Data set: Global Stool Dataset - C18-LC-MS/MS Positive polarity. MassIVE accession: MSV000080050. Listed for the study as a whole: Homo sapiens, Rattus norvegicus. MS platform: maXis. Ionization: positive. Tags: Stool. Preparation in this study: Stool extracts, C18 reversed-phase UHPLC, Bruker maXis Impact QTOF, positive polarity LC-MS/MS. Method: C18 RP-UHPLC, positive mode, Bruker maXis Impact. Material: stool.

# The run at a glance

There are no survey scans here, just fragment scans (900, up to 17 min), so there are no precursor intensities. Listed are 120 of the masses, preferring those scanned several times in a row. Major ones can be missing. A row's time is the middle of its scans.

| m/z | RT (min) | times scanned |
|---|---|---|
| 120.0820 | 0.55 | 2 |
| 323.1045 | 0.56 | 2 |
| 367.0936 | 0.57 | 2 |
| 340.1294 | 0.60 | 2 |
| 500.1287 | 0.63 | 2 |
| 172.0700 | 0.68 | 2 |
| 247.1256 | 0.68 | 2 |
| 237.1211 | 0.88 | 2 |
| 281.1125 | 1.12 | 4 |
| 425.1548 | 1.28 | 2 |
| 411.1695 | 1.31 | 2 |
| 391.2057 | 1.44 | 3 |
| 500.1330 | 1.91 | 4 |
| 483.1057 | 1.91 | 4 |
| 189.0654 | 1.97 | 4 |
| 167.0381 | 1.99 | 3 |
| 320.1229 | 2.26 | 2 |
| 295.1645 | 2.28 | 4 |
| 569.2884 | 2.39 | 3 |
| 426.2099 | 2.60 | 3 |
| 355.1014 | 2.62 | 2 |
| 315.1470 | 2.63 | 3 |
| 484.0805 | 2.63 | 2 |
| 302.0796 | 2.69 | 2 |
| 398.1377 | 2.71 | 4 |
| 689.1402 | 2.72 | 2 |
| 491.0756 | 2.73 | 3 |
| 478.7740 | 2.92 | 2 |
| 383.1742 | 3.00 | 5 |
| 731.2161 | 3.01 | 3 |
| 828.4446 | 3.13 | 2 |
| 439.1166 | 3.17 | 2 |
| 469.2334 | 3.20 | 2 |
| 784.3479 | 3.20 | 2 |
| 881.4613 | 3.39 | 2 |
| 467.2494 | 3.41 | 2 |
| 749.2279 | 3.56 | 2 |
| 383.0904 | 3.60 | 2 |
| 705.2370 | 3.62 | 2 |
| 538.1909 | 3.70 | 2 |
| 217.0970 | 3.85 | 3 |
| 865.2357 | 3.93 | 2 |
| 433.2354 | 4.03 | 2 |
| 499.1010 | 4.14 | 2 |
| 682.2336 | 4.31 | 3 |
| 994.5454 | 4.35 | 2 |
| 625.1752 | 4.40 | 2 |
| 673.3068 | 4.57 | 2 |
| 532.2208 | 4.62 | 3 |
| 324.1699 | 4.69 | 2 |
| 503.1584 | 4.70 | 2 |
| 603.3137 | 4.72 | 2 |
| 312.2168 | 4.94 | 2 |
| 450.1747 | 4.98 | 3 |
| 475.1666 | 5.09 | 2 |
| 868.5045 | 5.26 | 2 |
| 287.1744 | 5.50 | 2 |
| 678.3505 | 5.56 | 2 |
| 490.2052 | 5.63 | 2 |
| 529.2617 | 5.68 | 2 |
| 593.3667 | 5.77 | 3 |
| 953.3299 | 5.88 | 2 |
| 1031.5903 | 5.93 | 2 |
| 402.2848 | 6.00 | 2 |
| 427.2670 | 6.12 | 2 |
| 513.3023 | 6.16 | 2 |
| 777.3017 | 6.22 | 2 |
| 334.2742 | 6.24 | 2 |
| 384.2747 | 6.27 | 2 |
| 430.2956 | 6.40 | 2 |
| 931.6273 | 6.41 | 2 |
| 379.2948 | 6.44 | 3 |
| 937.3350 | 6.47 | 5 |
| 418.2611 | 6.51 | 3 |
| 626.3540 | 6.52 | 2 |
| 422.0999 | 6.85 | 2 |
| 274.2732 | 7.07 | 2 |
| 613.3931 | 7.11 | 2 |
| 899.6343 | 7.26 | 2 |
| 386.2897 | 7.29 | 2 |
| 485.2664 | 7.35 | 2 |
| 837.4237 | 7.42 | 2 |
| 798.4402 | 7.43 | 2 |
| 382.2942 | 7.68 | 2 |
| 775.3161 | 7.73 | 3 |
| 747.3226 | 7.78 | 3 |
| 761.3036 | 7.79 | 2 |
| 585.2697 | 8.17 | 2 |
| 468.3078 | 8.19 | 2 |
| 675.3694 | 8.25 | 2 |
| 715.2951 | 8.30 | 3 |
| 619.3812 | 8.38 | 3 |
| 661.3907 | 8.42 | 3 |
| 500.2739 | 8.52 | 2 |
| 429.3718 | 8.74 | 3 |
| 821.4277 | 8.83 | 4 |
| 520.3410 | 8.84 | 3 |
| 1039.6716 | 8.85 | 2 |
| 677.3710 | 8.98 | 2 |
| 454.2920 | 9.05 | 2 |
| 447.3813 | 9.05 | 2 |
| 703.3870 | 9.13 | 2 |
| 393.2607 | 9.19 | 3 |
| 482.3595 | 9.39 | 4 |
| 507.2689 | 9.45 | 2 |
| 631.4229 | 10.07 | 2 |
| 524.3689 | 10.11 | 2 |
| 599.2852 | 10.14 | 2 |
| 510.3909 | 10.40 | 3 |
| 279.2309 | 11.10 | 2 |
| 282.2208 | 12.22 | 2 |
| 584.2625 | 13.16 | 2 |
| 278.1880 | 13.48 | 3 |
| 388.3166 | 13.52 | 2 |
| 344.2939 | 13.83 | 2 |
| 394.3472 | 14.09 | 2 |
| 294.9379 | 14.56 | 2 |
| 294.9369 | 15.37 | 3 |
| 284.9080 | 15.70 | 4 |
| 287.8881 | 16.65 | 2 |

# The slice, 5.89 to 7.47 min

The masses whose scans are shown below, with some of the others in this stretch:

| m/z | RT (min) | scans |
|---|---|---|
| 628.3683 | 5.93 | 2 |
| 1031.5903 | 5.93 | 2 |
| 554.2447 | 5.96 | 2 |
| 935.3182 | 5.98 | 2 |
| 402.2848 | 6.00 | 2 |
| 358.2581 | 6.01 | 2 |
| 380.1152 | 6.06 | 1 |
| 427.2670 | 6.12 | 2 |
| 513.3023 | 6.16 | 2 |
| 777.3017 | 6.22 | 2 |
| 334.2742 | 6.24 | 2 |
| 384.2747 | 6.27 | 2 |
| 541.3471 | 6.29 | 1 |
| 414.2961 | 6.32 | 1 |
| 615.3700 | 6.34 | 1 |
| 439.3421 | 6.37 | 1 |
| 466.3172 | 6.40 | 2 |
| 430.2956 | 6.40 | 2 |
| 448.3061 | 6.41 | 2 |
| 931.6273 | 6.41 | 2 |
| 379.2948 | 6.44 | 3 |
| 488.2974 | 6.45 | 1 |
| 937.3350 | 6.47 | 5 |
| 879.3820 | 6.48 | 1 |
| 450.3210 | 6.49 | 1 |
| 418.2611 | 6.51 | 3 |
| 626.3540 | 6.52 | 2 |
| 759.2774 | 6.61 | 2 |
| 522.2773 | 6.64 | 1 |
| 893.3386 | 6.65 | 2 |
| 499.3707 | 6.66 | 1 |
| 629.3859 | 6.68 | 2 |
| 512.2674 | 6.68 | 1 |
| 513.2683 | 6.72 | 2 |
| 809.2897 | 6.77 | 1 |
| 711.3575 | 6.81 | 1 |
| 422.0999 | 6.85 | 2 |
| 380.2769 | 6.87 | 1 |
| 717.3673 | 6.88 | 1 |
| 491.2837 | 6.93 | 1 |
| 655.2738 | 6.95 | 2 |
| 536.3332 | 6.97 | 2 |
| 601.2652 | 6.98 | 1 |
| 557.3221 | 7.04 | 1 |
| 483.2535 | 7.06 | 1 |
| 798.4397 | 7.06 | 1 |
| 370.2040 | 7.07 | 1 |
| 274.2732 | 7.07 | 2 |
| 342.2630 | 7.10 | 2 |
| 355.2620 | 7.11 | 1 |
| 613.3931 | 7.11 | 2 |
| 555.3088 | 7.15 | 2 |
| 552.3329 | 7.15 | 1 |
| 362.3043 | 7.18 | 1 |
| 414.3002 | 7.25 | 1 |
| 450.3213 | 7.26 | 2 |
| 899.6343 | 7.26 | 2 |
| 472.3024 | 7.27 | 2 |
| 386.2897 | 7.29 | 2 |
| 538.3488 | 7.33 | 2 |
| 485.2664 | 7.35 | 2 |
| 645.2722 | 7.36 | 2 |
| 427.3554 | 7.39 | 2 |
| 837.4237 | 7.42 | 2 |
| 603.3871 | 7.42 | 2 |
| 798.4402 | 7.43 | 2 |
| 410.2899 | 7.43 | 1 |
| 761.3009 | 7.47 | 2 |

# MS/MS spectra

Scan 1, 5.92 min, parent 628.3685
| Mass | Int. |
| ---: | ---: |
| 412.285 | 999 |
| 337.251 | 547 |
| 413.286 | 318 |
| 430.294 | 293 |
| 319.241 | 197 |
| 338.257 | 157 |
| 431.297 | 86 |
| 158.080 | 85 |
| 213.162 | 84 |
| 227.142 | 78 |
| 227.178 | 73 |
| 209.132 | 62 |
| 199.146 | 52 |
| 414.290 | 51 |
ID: Ion C32H54NO11+, likely [M+H]+ of C32H53NO11; structure open.

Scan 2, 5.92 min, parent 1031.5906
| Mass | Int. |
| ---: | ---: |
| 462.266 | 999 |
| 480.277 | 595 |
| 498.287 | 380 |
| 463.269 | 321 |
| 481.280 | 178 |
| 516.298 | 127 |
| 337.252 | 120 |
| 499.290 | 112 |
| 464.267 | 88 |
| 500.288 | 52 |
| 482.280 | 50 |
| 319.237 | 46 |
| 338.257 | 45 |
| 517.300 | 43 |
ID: The ion is C52H91N2O14S2+. (p = 1.00).
Annotated peaks: 319.237 C19H31N2O2+; 464.267 C22H42NO7S+; 500.288 C22H46NO9S+

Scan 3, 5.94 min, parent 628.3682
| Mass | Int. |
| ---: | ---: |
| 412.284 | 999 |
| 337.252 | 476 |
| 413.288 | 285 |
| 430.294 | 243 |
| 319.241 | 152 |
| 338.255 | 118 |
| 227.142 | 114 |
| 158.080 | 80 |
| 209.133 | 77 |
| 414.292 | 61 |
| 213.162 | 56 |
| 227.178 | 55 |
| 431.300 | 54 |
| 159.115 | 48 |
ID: Ion C32H54NO11+, likely [M+H]+ of C32H53NO11; structure open.

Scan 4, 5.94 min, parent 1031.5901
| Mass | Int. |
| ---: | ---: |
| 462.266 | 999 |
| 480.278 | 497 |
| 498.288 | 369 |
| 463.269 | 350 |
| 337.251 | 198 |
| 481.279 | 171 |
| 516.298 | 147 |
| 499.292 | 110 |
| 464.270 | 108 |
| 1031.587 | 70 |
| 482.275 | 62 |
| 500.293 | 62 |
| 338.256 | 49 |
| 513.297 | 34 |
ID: The ion is C52H91N2O14S2+. (p = 1.00) Class: Steroids and steroid derivatives.

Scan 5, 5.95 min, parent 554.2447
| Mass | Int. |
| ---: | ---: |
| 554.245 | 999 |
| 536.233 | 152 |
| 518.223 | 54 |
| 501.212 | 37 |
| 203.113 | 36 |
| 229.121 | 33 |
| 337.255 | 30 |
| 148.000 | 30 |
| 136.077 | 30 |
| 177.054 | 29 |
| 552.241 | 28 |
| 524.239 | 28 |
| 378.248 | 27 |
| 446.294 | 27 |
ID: Losses from the precursor: H2O to 536.233, 2 H2O to 518.223. No confident formula. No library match.

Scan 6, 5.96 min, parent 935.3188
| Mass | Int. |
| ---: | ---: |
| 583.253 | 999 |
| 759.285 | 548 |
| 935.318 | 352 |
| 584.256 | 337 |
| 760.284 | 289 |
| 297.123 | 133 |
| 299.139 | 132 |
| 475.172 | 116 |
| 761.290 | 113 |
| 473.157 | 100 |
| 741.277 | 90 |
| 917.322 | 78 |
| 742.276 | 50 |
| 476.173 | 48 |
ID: Tentative composition C45H51N4O18+. (p = 0.54).
Annotated peaks: 297.123 C17H17N2O3+; 299.139 C17H19N2O3+; 759.285 C39H43N4O12+; 760.284 C43H42N3O10+; 935.318 C45H51N4O18+ precursor

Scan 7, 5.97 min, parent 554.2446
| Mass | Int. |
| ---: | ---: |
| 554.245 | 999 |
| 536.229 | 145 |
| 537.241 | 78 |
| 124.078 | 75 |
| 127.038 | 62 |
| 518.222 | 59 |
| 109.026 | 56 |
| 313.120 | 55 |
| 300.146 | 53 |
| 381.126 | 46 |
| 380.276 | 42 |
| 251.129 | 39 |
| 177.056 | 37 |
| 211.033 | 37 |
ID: Losses from the precursor: 2 H2O to 518.222. No confident formula. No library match.

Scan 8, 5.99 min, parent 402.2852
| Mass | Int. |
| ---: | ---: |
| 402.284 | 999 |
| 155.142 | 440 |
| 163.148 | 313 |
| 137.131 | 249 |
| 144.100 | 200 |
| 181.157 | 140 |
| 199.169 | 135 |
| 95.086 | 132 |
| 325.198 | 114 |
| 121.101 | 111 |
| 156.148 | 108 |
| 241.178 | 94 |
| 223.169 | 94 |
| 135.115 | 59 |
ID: The ion is C21H40NO6+. (p = 0.96).
Annotated peaks: 95.086 C7H11+; 121.101 C9H13+; 137.131 C10H17+; 155.142 C10H19O+; 163.148 C12H19+; 199.169 C12H23O2+; 223.169 C14H23O2+; 241.178 C14H25O3+; 402.284 C21H40NO6+ precursor

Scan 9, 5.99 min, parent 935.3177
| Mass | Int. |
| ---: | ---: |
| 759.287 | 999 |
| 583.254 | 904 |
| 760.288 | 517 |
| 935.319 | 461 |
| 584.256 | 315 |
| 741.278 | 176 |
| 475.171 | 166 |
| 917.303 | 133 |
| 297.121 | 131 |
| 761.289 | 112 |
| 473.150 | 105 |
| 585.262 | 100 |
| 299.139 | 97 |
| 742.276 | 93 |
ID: Tentative composition C45H51N4O18+. (p = 0.54).
Annotated peaks: 297.121 C17H17N2O3+; 299.139 C17H19N2O3+; 917.303 C45H49N4O17+ loss of H2O; 935.319 C45H51N4O18+ precursor

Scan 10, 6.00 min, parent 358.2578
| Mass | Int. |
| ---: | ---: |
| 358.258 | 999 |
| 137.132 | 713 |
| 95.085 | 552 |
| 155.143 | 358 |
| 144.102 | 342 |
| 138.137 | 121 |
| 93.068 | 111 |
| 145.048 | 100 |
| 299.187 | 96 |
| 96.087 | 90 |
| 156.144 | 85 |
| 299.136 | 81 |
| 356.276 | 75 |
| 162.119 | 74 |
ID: Tentative composition C19H36NO5+. (p = 0.79).
Annotated peaks: 95.085 C7H11+; 137.132 C10H17+; 144.102 C7H14NO2+; 155.143 C10H19O+; 358.258 C19H36NO5+ precursor

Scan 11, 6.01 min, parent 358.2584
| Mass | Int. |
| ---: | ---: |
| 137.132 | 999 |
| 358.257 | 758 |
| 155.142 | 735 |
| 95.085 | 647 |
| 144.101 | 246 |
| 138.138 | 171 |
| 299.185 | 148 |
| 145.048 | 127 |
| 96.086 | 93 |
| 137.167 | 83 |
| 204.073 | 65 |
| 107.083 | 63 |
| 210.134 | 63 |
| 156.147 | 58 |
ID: Ion C19H36NO5+, likely [M+H]+ of C19H35NO5; structure open. (p = 0.72).
Annotated peaks: 95.085 C7H11+; 137.132 C10H17+; 144.101 C7H14NO2+; 145.048 C6H9O4+; 155.142 C10H19O+; 210.134 C8H20NO5+; 299.185 C16H27O5+ loss of C3H9N; 358.257 C19H36NO5+ precursor

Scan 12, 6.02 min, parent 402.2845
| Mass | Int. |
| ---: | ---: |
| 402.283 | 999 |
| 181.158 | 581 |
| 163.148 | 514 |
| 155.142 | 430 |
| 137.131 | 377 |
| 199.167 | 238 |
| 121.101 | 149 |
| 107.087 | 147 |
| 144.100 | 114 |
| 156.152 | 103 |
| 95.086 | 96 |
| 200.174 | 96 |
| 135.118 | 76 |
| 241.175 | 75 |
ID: The ion is C21H40NO6+. A better scan would help confirm this. (p = 0.94).
Annotated peaks: 95.086 C7H11+; 121.101 C9H13+; 155.142 C10H19O+; 163.148 C12H19+; 181.158 C12H21O+; 402.283 C21H40NO6+ precursor

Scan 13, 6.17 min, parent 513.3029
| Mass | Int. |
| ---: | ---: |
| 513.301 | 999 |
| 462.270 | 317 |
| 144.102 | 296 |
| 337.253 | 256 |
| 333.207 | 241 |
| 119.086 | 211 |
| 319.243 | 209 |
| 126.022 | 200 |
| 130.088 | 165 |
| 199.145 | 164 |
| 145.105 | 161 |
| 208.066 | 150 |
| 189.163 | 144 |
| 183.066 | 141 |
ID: Fragments with one fitting formula: 144.102 C7H14NO2+. No confident formula. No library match.

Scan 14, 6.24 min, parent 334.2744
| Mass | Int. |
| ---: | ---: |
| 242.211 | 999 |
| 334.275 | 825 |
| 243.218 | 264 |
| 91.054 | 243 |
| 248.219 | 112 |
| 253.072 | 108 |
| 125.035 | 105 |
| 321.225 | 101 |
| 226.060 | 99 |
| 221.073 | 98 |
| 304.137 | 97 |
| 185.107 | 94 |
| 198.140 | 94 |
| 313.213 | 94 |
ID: Fragments with one fitting formula: 91.054 C7H7+. Tentative formulas, best first: C21H36NO2+, score 0.27. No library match.

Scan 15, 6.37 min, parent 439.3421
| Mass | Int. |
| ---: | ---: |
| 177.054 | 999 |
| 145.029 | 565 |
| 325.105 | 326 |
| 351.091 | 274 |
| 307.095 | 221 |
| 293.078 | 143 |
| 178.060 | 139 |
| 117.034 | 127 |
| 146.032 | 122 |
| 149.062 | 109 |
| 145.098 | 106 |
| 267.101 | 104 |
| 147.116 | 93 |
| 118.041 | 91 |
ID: Fragments with one fitting formula: 147.116 C11H15+. No confident formula. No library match.

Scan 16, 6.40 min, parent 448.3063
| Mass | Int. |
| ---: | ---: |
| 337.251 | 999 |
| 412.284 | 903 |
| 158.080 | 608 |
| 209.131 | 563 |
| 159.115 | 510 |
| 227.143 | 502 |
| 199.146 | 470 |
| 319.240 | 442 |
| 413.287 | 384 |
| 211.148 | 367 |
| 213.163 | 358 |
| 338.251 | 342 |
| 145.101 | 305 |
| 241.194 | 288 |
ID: The ion is C26H42NO5+. (p = 1.00).
Annotated peaks: 145.101 C11H13+; 158.080 C7H12NO3+; 209.131 C16H17+; 211.148 C16H19+; 213.163 C16H21+; 227.143 C16H19O+; 241.194 C18H25+; 319.240 C24H31+; 337.251 C24H33O+; 412.284 C26H38NO3+ loss of 2 H2O

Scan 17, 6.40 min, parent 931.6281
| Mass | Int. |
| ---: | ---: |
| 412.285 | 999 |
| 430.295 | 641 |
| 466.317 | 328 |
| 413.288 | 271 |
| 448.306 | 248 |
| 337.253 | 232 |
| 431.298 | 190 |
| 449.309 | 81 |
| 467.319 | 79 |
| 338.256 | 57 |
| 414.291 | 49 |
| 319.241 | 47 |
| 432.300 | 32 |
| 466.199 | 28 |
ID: The ion is C52H87N2O12+. (p = 1.00).
Annotated peaks: 319.241 C24H31+; 337.253 C24H33O+; 412.285 C29H36N2+•; 430.295 C26H40NO4+; 448.306 C26H42NO5+; 466.317 C26H44NO6+

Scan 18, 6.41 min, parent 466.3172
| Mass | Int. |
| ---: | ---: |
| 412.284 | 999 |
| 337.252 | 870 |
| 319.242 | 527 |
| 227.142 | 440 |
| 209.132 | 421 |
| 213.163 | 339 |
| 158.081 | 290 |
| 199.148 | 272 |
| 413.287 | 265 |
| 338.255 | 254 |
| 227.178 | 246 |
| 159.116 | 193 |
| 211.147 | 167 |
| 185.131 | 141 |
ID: glycocholic acid, C26H43NO6, [M+H]+, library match (level 2). SMILES CC(CCC(O)=NCC(=O)O)C1CCC2C3C(O)CC4CC(O)CCC4(C)C3CC(O)C12C.
Annotated peaks: 158.081 C7H12NO3+ (piece *C(C)CCC(O)=NCC(=O)O); 159.116 C12H15+; 185.131 C14H17+; 199.148 C15H19+; 209.132 C16H17+; 211.147 C16H19+; 213.163 C16H21+; 227.142 C16H19O+; 227.178 C17H23+; 319.242 C24H31+; 337.252 C24H33O+; 412.284 C26H38NO3+ loss of 3 H2O

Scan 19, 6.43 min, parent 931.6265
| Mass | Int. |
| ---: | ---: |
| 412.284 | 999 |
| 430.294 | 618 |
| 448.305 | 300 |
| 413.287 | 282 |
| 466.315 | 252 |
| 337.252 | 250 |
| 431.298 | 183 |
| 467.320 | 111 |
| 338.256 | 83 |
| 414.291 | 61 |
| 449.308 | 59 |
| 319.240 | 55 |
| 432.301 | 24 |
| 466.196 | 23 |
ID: Elutes with scan 18, and the two masses fit one molecule, C26H43NO6, as [M+H]+ there and [2M+H]+ here. The ion is then C52H87N2O12+.
Annotated peaks: 319.240 C24H31+; 337.252 C24H33O+; 412.284 C26H38NO3+; 430.294 C26H40NO4+; 448.305 C26H42NO5+; 466.315 C26H44NO6+

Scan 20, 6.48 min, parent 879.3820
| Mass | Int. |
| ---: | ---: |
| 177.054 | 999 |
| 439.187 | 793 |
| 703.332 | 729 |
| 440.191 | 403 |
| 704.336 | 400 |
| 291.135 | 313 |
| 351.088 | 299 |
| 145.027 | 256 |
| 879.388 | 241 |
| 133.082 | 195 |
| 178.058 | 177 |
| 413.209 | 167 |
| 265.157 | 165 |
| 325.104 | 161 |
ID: Tentative composition C48H55N4O12+. (p = 0.63).
Annotated peaks: 177.054 C10H9O3+; 291.135 C18H17N3O+•; 413.209 C28H29O3+; 440.191 C21H30NO9+; 879.388 C48H55N4O12+ precursor

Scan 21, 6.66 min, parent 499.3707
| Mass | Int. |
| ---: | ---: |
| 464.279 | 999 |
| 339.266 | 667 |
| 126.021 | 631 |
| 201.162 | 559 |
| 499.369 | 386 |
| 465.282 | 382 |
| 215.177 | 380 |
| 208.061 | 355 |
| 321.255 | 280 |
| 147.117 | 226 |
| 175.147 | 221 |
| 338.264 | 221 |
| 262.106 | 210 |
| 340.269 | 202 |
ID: Fragments with one fitting formula: 147.117 C11H15+. No confident formula. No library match.

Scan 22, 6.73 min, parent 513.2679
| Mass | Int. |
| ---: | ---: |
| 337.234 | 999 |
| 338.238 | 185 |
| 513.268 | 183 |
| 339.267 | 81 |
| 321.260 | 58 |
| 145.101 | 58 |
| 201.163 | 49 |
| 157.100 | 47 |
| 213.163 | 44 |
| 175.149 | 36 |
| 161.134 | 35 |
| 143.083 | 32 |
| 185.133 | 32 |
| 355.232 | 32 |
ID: Losses from the precursor: C6H8O6 to 337.234. Fragments with one fitting formula: 145.101 C11H13+. No confident formula. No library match.

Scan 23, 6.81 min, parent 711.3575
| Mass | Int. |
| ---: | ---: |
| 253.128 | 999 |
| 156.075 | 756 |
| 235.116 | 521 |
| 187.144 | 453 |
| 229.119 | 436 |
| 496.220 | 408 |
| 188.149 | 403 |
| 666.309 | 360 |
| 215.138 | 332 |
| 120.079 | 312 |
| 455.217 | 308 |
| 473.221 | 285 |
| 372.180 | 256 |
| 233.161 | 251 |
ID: Ion C39H45F2N8O3+; neutral C39H44F2N8O3, RDBE 21; structure open.
Annotated peaks: 187.144 C9H19N2O2+; 188.149 C7H18N5O+; 233.161 C9H21N4O3+; 253.128 C11H17N4O3+; 666.309 C38H40F2N6O3+•

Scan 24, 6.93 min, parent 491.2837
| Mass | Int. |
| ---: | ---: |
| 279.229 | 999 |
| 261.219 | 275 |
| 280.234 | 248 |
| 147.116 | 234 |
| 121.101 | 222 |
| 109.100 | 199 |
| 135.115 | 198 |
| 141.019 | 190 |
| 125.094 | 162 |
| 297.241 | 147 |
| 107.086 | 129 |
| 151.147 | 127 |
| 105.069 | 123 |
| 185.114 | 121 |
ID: Ion C24H43O10+, likely [M+H]+ of C24H42O10; structure open. (p = 0.75).
Candidates for C24H42O10 [M+H]+, with the chance of each: 9-Hydroxy-10-O-glucuronoside-12Z-octadecenoate, CCCCCC=CCC(OC1OC(C(=O)O)C(O)C(O)C1O)C(O)CCCCCCCC(=O)O (15%); 12-O-Glucuronoside-13-hydroxyoctadec-9Z-enoate, CCCCCC(OC1OC(C(=O)O)C(O)C(O)C1O)C(O)CC=CCCCCCCCC(=O)O (12%); 12-Hydroxy-13-O-glucuronoside-octadec-9Z-enoate, CCCCCC(O)C(CC=CCCCCCCCC(=O)O)OC1OC(C(=O)O)C(O)C(O)C1O (10%); 10-Hydroxy-octadec-12Z-enoate-9-glucuronide, CCCCCC=CCC(O)C(CCCCCCCC(=O)O)OC1OC(C(=O)O)C(O)C(O)C1O (6%); other (57%)
Annotated peaks: 105.069 C8H9+; 107.086 C8H11+; 121.101 C9H13+; 147.116 C11H15+; 151.147 C11H19+; 279.229 C18H31O2+; 297.241 C18H33O3+

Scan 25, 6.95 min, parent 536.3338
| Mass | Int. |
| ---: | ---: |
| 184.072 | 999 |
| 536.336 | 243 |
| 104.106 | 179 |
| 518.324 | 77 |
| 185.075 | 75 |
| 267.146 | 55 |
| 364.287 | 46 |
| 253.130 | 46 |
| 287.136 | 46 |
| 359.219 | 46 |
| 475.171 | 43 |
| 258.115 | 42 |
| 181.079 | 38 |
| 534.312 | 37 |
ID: Ion C26H51NO8P+, likely [M+H]+ of C26H50NO8P; structure open. (p = 0.97). Class: Glycerophospholipids.
Annotated peaks: 104.106 C5H14NO+; 184.072 C5H15NO4P+; 359.219 C15H36O7P+; 518.324 C26H49NO7P+ loss of H2O; 536.336 C26H51NO8P+ precursor

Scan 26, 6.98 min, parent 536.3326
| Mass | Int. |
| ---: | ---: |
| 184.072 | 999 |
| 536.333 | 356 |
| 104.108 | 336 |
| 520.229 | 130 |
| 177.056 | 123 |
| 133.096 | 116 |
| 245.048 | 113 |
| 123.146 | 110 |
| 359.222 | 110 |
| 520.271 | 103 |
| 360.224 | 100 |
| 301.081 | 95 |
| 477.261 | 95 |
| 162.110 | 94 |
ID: Ion C26H51NO8P+, likely [M+H]+ of C26H50NO8P; structure open. A better scan would help confirm this. (p = 0.90).
Annotated peaks: 177.056 C13H7N+•; 184.072 C5H15NO4P+; 477.261 C23H42O8P+ loss of C3H9N; 536.333 C26H51NO8P+ precursor

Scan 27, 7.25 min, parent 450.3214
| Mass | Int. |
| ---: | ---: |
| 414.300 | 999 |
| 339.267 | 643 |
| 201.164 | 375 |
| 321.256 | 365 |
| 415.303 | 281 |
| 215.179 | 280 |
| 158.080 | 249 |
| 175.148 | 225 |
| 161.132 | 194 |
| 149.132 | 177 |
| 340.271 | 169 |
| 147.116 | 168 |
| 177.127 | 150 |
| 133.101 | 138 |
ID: [M+H]+, C26H43NO5, CC(CCC(=O)NCC(=O)O)C1CCC2C3C(O)CC4CC(O)CCC4(C)C3CCC12C, Glycoursodeoxycholic acid [level 2] Could also be glycodeoxycholic acid (CC(CCC(=O)NCC(=O)O)C1CCC2C3CCC4CC(O)CCC4(C)C3CC(O)C12C).
Annotated peaks: 133.101 C10H13+; 147.116 C11H15+; 149.132 C11H17+; 158.080 C7H12NO3+; 161.132 C12H17+; 175.148 C13H19+; 177.127 C12H17O+; 201.164 C15H21+; 215.179 C16H23+; 321.256 C24H33+; 339.267 C24H35O+; 414.300 C26H40NO3+ loss of 2 H2O

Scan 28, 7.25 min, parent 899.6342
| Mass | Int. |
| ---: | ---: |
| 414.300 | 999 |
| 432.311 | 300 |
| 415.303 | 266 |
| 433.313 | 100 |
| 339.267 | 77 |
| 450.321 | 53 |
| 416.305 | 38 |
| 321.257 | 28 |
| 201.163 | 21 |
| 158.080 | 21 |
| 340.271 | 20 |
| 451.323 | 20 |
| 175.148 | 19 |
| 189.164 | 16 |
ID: Appears at about the same time as scan 27, and together they fit one molecule, C26H43NO5, as [M+H]+ there and [2M+H]+ here. So this ion is probably C52H87N2O10+.
Annotated peaks: 339.267 C24H35O+; 414.300 C26H40NO3+; 432.311 C26H42NO4+; 450.321 C26H44NO5+

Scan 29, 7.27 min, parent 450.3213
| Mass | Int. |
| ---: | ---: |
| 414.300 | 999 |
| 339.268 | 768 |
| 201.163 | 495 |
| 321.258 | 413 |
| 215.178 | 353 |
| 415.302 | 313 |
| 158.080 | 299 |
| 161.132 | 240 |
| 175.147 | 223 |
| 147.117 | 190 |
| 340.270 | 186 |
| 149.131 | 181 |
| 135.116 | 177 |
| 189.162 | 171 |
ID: The ion is C26H44NO5+. Possibly formed in the source. (p = 1.00).
Annotated peaks: 135.116 C10H15+; 147.117 C11H15+; 149.131 C11H17+; 158.080 C7H12NO3+; 161.132 C12H17+; 175.147 C13H19+; 189.162 C14H21+; 201.163 C15H21+; 215.178 C16H23+; 321.258 C24H33+; 339.268 C24H35O+; 414.300 C26H40NO3+ loss of 2 H2O

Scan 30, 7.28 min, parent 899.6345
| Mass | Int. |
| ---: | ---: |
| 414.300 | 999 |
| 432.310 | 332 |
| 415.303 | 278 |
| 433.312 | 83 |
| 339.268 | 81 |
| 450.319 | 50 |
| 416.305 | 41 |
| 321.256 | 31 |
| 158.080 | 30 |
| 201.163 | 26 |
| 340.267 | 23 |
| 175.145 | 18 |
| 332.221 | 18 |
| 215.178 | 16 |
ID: Comes out with scan 27, and together they fit one molecule, C26H43NO5, as [M+H]+ there and [2M+H]+ here. The ion is then C52H87N2O10+.
Annotated peaks: 339.268 C24H35O+; 414.300 C26H40NO3+; 432.310 C26H42NO4+; 450.319 C26H44NO5+

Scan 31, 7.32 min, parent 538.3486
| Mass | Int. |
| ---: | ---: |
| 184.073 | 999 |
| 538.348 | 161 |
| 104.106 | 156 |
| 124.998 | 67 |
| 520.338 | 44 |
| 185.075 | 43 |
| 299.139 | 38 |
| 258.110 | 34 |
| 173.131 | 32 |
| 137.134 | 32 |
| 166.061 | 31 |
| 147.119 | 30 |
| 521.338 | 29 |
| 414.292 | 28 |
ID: Ion C26H53NO8P+, likely [M+H]+ of C26H52NO8P; structure open. A better scan would help confirm this. (p = 0.91).
Annotated peaks: 104.106 C5H14NO+; 184.073 C5H15NO4P+; 520.338 C26H51NO7P+ loss of H2O; 538.348 C26H53NO8P+ precursor

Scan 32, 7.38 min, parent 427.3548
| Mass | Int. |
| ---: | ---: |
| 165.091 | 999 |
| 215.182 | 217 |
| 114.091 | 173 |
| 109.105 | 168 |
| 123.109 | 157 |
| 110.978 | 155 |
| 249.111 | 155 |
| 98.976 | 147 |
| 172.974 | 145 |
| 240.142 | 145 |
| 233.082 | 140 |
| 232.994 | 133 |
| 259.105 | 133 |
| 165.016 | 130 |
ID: Tentative composition C29H47O2+. A better scan would help confirm this. Some main peaks are unassigned, so the spectrum may be mixed.

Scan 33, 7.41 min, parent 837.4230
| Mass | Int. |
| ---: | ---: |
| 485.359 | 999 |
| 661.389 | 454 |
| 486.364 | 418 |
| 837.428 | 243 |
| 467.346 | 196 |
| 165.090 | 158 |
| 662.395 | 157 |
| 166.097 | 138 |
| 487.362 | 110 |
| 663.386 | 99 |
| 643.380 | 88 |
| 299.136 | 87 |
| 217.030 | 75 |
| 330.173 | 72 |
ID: Tentative composition C41H66NaO16+. (p = 0.79).
Annotated peaks: 165.090 C10H13O2+; 467.346 C29H48NaO3+; 661.389 C35H58NaO10+; 837.428 C41H66NaO16+ precursor

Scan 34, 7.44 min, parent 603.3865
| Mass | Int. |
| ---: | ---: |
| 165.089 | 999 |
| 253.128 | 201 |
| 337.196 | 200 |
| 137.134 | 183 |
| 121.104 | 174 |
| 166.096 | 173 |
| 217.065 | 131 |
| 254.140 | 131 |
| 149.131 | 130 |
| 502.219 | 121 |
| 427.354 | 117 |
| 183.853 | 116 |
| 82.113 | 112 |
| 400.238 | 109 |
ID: Losses from the precursor: C6H8O6 to 427.354. Fragments with one fitting formula: 166.096 C8H12N3O+, 149.131 C11H17+. No confident formula. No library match.

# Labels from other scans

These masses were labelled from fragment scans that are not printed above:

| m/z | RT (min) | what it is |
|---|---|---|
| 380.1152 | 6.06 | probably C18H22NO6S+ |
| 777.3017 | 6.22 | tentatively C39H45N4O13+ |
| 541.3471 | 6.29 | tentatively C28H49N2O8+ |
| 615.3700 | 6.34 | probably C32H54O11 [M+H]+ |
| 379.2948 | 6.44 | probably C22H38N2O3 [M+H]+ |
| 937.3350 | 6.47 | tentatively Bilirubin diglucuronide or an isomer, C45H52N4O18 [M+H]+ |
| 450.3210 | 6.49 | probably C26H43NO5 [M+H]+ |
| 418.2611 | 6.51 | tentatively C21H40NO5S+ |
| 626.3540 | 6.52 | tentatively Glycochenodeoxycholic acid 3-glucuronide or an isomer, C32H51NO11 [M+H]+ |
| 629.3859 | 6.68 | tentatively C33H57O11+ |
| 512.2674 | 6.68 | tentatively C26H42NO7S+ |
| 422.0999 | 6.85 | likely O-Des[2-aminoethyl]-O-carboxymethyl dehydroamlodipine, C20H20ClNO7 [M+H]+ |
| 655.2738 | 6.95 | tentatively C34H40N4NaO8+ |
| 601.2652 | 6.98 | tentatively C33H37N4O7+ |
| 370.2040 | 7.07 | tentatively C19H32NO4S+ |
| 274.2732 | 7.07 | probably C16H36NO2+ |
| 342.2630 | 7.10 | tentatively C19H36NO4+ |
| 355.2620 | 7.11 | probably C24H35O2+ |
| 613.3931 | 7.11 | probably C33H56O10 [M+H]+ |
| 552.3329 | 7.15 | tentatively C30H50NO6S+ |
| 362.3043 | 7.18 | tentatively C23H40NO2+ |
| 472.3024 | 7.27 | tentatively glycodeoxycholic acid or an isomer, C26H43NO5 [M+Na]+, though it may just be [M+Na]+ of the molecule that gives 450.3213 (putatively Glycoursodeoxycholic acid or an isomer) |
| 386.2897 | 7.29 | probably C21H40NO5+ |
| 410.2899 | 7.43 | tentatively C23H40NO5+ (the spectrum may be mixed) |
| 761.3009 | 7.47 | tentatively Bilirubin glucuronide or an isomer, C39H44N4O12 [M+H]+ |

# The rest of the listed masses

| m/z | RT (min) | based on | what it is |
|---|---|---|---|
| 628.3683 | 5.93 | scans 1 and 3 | probably C32H53NO11 [M+H]+ |
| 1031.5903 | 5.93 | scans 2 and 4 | C52H91N2O14S2+ |
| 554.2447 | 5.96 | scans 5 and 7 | unknown |
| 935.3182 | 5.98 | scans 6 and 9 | tentatively C45H51N4O18+ |
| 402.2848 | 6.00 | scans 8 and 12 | C21H40NO6+ |
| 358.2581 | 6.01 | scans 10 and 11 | probably C19H35NO5 [M+H]+ |
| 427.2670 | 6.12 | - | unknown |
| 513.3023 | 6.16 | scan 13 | unknown |
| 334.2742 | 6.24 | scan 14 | unknown |
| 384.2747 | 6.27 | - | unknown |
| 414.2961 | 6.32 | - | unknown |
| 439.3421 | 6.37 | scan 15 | unknown |
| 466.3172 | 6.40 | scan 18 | putatively glycocholic acid, C26H43NO6 [M+H]+ |
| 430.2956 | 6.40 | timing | probably [M+H-2H2O]+ of the molecule that gives 466.3172 (putatively glycocholic acid) |
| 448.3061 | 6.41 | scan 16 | C26H42NO5+ |
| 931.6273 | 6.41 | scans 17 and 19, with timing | probably [2M+H]+ of the molecule that gives 466.3172 (putatively glycocholic acid) |
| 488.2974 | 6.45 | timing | probably [M+Na]+ of the molecule that gives 466.3172 (putatively glycocholic acid) |
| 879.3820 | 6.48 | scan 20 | tentatively C48H55N4O12+ |
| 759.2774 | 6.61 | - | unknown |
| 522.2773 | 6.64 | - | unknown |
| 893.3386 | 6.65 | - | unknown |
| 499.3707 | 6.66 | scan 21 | unknown |
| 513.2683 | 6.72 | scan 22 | unknown |
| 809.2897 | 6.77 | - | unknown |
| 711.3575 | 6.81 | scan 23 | C39H45F2N8O3+ |
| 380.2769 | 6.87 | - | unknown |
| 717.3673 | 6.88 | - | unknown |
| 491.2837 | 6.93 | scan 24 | probably C24H42O10 [M+H]+ |
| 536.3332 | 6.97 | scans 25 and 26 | probably C26H50NO8P [M+H]+ |
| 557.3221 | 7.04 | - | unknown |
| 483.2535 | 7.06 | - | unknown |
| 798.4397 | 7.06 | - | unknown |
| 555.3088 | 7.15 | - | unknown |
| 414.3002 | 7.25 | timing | probably [M+H-2H2O]+ of the molecule that gives 450.3213 (putatively Glycoursodeoxycholic acid or an isomer) |
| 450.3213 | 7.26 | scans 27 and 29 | putatively Glycoursodeoxycholic acid or an isomer, C26H43NO5 [M+H]+ |
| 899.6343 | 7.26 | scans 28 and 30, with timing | probably [2M+H]+ of the molecule that gives 450.3213 (putatively Glycoursodeoxycholic acid or an isomer) |
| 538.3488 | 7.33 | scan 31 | probably C26H52NO8P [M+H]+ |
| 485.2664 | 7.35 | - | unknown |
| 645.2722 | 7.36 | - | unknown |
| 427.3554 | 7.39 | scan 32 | tentatively C29H47O2+ (the spectrum may be mixed) |
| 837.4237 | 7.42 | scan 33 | tentatively C41H66NaO16+ |
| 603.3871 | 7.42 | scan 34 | unknown |
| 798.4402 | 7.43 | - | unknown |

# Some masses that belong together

- At 6.40 min, 4 masses probably come from one molecule, putatively glycocholic acid (C26H43NO6): 466.3172 [M+H]+, 488.2974 [M+Na]+, 430.2956 [M+H-2H2O]+ and 931.6273 [2M+H]+.
- At 7.26 min, 3 masses probably come from one molecule, putatively Glycoursodeoxycholic acid or an isomer (C26H43NO5): 450.3213 [M+H]+, 414.3002 [M+H-2H2O]+ and 899.6343 [2M+H]+.